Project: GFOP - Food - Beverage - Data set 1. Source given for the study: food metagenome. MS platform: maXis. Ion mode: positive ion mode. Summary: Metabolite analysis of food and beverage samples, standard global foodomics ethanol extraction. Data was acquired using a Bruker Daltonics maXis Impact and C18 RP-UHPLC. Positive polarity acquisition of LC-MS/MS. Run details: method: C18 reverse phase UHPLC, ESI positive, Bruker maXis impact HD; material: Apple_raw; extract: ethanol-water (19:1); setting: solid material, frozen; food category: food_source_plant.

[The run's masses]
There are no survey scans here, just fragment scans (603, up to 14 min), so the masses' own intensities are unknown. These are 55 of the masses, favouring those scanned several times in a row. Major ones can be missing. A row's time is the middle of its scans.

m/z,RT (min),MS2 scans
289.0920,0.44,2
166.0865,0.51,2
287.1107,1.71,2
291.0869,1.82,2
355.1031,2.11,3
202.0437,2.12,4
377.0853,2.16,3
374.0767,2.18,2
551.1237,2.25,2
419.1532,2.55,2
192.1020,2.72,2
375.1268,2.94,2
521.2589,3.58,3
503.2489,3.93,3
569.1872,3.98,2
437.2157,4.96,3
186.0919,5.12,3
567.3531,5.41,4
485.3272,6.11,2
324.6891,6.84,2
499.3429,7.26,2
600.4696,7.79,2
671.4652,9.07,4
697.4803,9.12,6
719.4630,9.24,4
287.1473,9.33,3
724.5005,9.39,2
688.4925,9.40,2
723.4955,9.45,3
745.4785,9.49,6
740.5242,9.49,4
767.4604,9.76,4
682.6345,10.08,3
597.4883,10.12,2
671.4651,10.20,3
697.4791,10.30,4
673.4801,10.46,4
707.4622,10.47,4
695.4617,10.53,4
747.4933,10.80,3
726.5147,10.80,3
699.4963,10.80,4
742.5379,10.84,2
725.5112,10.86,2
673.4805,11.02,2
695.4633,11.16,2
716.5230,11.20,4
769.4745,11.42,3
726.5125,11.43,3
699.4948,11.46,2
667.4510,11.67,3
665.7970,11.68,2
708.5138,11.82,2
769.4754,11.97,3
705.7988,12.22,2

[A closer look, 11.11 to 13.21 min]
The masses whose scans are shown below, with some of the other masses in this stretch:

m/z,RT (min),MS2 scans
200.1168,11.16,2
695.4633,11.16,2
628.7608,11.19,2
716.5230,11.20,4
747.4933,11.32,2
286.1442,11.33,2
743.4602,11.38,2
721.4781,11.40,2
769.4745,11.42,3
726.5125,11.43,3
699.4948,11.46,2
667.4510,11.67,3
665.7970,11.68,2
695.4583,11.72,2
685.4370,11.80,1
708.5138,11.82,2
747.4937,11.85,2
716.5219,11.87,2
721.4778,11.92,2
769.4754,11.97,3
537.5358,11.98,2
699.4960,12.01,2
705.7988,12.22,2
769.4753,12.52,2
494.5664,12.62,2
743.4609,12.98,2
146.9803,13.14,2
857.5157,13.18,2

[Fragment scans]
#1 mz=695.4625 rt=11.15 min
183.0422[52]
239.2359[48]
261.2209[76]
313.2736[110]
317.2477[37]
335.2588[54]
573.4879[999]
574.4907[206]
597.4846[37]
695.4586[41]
Ion C37H69NaO8P+, likely [M+Na]+ of C37H69O8P; structure open. This scan alone may not settle the call. Estimated probability 0.71.
Peak formulas, by exact mass:
- 695.4586: C37H69NaO8P+ (precursor)
- 573.4879: C35H66NaO4+
- 335.2588: C21H35O3+
- 313.2736: C19H37O3+
- 261.2209: C18H29O+

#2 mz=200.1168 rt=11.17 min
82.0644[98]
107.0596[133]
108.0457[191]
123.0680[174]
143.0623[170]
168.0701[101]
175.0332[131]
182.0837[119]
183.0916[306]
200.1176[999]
Ion C12H14N3+, likely [M+H]+ of C12H13N3; structure open.

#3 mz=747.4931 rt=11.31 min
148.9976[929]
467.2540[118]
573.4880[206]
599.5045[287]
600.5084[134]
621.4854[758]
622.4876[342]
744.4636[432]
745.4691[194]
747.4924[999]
Ion C41H73NaO8P+, likely [M+Na]+ of C41H73O8P; structure open. Estimated probability 0.95. Likely class: Glycerophospholipids.
Peak formulas, by exact mass:
- 747.4924: C41H73NaO8P+ (precursor)
- 599.5045: C39H67O4+
- 573.4880: C37H65O4+
- 467.2540: C23H41NaO6P+
- 148.9976: C2H7NaO4P+
Chance of each structure for C41H73O8P [M+Na]+:
- CCC=CCC=CCC=CCCCCCCCC(=O)OC(COC(=O)CCCCCCCC=CCCCCCCCC)COP(=O)(O)OCC (24%)
- CCCC=CCC=CCCCCCCCC(=O)OCC(COP(=O)(O)OCC)OC(=O)CCCCCCCCCC=CCC=CCCCCC (7%)
- none of these (69%)

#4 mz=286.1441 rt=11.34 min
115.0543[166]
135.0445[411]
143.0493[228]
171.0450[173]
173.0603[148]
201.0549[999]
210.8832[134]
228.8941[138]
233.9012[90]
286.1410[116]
The ion is C17H20NO3+. Estimated probability 1.00. Likely class: Benzodioxoles.
Peak formulas, by exact mass:
- 286.1410: C17H20NO3+ (precursor)
- 201.0549: C12H9O3+
- 173.0603: C11H9O2+
- 171.0450: C11H7O2+
- 143.0493: C10H7O+
- 135.0445: C8H7O2+
- 115.0543: C9H7+

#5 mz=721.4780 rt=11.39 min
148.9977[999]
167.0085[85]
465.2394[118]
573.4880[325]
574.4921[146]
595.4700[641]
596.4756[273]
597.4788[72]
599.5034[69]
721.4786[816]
Ion C39H71NaO8P+, likely [M+Na]+ of C39H71O8P; structure open. Estimated probability 0.99. Likely class: Glycerophospholipids.
Peak formulas, by exact mass:
- 721.4786: C39H71NaO8P+ (precursor)
- 599.5034: C37H68NaO4+
- 573.4880: C37H65O4+
- 465.2394: C23H39NaO6P+
- 167.0085: C2H9NaO5P+
- 148.9977: C2H7NaO4P+

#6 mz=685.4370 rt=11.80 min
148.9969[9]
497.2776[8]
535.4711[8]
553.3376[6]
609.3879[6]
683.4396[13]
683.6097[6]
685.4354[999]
Ion formula probably C42H63NaO4P+. Another ion of the same compound would help confirm this.

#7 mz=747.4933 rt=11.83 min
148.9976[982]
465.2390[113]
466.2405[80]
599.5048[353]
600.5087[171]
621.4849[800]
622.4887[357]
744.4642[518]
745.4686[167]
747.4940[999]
Ion C41H73NaO8P+, likely [M+Na]+ of C41H73O8P; structure open. Estimated probability 0.96. Likely class: Glycerophospholipids.
Peak formulas, by exact mass:
- 747.4940: C41H73NaO8P+ (precursor)
- 599.5048: C39H67O4+
- 465.2390: C23H39NaO6P+
- 148.9976: C2H7NaO4P+
Chance of each structure for C41H73O8P [M+Na]+:
- CCC=CCC=CCC=CCCCCCCCC(=O)OC(COC(=O)CCCCCCCC=CCCCCCCCC)COP(=O)(O)OCC (24%)
- CCCC=CCC=CCCCCCCCC(=O)OCC(COP(=O)(O)OCC)OC(=O)CCCCCCCCCC=CCC=CCCCCC (7%)
- none of these (69%)

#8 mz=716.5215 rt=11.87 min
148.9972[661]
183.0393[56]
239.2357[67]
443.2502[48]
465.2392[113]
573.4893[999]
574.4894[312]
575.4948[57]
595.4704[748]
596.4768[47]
[M+NH4]+ of C39H71O8P; a weak lead is CCC=CCC=CCC=CCCCCCCCC(=O)OC(COC(=O)CCCCCCCCCCCCCCC)COP(=O)(O)OCC or something close to it. Estimated probability 0.67.
Peak formulas, by exact mass:
- 595.4704: C32H68O7P+
- 573.4893: C37H65O4+

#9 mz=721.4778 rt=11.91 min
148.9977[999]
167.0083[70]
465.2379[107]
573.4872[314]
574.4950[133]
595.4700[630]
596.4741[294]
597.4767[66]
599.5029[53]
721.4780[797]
Ion C39H71NaO8P+, likely [M+Na]+ of C39H71O8P; structure open. Estimated probability 0.99. Likely class: Glycerophospholipids.
Peak formulas, by exact mass:
- 721.4780: C39H71NaO8P+ (precursor)
- 599.5029: C37H68NaO4+
- 465.2379: C23H39NaO6P+
- 167.0083: C2H9NaO5P+
- 148.9977: C2H7NaO4P+

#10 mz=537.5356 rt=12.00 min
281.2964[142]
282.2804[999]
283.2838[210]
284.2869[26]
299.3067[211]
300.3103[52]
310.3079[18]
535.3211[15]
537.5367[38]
[M+H]+ of C34H68N2O2; a weak lead is N-[2-(hexadecanoylamino)ethyl]hexadecanamide, CCCCCCCCCCCCCCCC(=O)NCCNC(=O)CCCCCCCCCCCCCCC or something close to it. Estimated probability 0.68. Likely class: Fatty Acyls.
Peak formulas, by exact mass:
- 537.5367: C34H69N2O2+ (precursor)
- 299.3067: C18H39N2O+
- 282.2804: C18H36NO+
- 281.2964: C18H37N2+

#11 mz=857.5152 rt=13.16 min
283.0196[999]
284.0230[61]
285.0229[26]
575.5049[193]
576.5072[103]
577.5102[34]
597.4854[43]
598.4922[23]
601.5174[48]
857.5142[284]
Ion C43H79NaO13P+, likely [M+Na]+ of C43H79O13P; structure open. Estimated probability 0.99. Likely class: Glycerophospholipids.
Peak formulas, by exact mass:
- 857.5142: C43H79NaO13P+ (precursor)
- 601.5174: C37H70NaO4+
- 575.5049: C37H67O4+
- 283.0196: C6H13NaO9P+

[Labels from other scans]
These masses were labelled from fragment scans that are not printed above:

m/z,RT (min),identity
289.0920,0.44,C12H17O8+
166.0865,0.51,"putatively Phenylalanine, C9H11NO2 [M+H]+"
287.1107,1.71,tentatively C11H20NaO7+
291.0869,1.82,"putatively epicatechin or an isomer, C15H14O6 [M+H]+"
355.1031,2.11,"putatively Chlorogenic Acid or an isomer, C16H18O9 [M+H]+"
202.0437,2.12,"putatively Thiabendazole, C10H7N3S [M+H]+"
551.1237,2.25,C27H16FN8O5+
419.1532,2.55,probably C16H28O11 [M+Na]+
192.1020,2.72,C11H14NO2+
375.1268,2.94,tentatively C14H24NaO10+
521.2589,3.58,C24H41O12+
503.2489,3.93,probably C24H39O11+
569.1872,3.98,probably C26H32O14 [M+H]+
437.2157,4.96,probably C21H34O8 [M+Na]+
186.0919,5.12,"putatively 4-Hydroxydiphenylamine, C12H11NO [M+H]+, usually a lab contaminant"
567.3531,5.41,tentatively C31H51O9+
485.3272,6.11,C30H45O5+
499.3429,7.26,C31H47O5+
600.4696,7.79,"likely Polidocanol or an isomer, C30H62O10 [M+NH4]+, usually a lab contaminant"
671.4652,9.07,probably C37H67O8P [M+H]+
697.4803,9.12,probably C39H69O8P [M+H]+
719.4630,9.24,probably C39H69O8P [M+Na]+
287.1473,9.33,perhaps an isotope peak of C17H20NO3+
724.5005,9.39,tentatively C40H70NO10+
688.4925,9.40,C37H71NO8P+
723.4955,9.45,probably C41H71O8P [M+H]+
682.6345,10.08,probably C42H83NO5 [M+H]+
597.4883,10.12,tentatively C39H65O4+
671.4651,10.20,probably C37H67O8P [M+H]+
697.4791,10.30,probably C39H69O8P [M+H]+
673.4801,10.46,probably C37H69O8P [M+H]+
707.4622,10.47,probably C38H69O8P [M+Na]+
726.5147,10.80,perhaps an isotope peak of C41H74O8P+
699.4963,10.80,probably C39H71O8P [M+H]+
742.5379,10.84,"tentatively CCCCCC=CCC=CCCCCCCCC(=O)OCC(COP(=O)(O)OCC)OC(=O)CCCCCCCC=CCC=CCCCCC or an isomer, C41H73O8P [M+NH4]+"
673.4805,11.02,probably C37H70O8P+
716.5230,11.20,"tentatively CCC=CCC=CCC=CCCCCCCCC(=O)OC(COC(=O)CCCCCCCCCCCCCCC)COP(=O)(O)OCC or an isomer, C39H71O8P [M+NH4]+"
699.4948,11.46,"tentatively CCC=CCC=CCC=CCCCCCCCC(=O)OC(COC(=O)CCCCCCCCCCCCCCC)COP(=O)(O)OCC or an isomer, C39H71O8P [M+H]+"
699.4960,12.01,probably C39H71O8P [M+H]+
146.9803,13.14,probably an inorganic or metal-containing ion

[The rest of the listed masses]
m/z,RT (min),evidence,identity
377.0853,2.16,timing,probably [M+Na]+ of the molecule that gives 355.1031 (putatively Chlorogenic Acid or an isomer)
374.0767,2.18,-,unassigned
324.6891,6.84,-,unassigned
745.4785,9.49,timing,probably [M+Na]+ of the molecule that gives 723.4955 (C41H71O8P)
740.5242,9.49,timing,probably [M+NH4]+ of the molecule that gives 723.4955 (C41H71O8P)
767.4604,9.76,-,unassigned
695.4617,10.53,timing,probably [M+Na]+ of the molecule that gives 673.4801 (C37H69O8P)
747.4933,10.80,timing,probably [M+Na]+ of the molecule that gives 742.5379 (C41H73O8P)
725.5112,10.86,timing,probably [M+H]+ of the molecule that gives 742.5379 (C41H73O8P)
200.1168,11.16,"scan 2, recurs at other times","probably C12H13N3 [M+H]+ (perhaps background, or a peak's tail)"
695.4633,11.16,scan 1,probably C37H69O8P [M+Na]+
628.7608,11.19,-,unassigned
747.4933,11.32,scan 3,probably C41H73O8P [M+Na]+
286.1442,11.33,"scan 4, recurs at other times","C17H20NO3+ (perhaps background, or a peak's tail)"
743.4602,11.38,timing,probably [M+2Na-H]+ of the molecule that gives 699.4948 (C39H71O8P)
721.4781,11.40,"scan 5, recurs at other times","probably C39H71O8P [M+Na]+ (perhaps background, or a peak's tail)"
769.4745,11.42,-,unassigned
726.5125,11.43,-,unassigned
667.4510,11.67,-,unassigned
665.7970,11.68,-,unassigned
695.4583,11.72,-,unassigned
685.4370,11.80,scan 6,tentatively C42H63NaO4P+
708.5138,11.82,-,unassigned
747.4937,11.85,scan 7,probably C41H73O8P [M+Na]+
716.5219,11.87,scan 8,"tentatively CCC=CCC=CCC=CCCCCCCCC(=O)OC(COC(=O)CCCCCCCCCCCCCCC)COP(=O)(O)OCC or an isomer, C39H71O8P [M+NH4]+"
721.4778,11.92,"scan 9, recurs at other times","probably C39H71O8P [M+Na]+ (perhaps background, or a peak's tail)"
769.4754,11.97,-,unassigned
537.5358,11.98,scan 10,"tentatively N-[2-(hexadecanoylamino)ethyl]hexadecanamide or an isomer, C34H68N2O2 [M+H]+, usually a lab contaminant"
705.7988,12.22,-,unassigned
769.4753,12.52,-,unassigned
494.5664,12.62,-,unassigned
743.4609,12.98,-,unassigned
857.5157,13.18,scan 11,probably C43H79O13P [M+Na]+

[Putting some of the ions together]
- At 2.11 min, 2 masses probably come from one molecule, putatively Chlorogenic Acid or an isomer (C16H18O9): 355.1031 [M+H]+ and 377.0853 [M+Na]+.
- At 9.45 min, 3 masses probably come from one molecule, C41H71O8P: 723.4955 [M+H]+, 745.4785 [M+Na]+ and 740.5242 [M+NH4]+.
- At 10.46 min, 2 masses probably come from one molecule, C37H69O8P: 673.4801 [M+H]+ and 695.4617 [M+Na]+.
- At 10.84 min, 3 masses probably come from one molecule, tentatively CCCCCC=CCC=CCCCCCCCC(=O)OCC(COP(=O)(O)OCC)OC(=O)CCCCCCCC=CCC=CCCCCC or an isomer (C41H73O8P): 742.5379 [M+NH4]+, 725.5112 [M+H]+ and 747.4933 [M+Na]+.
- At 11.46 min, 2 masses probably come from one molecule, tentatively CCC=CCC=CCC=CCCCCCCCC(=O)OC(COC(=O)CCCCCCCCCCCCCCC)COP(=O)(O)OCC or an isomer (C39H71O8P): 699.4948 [M+H]+ and 743.4602 [M+2Na-H]+.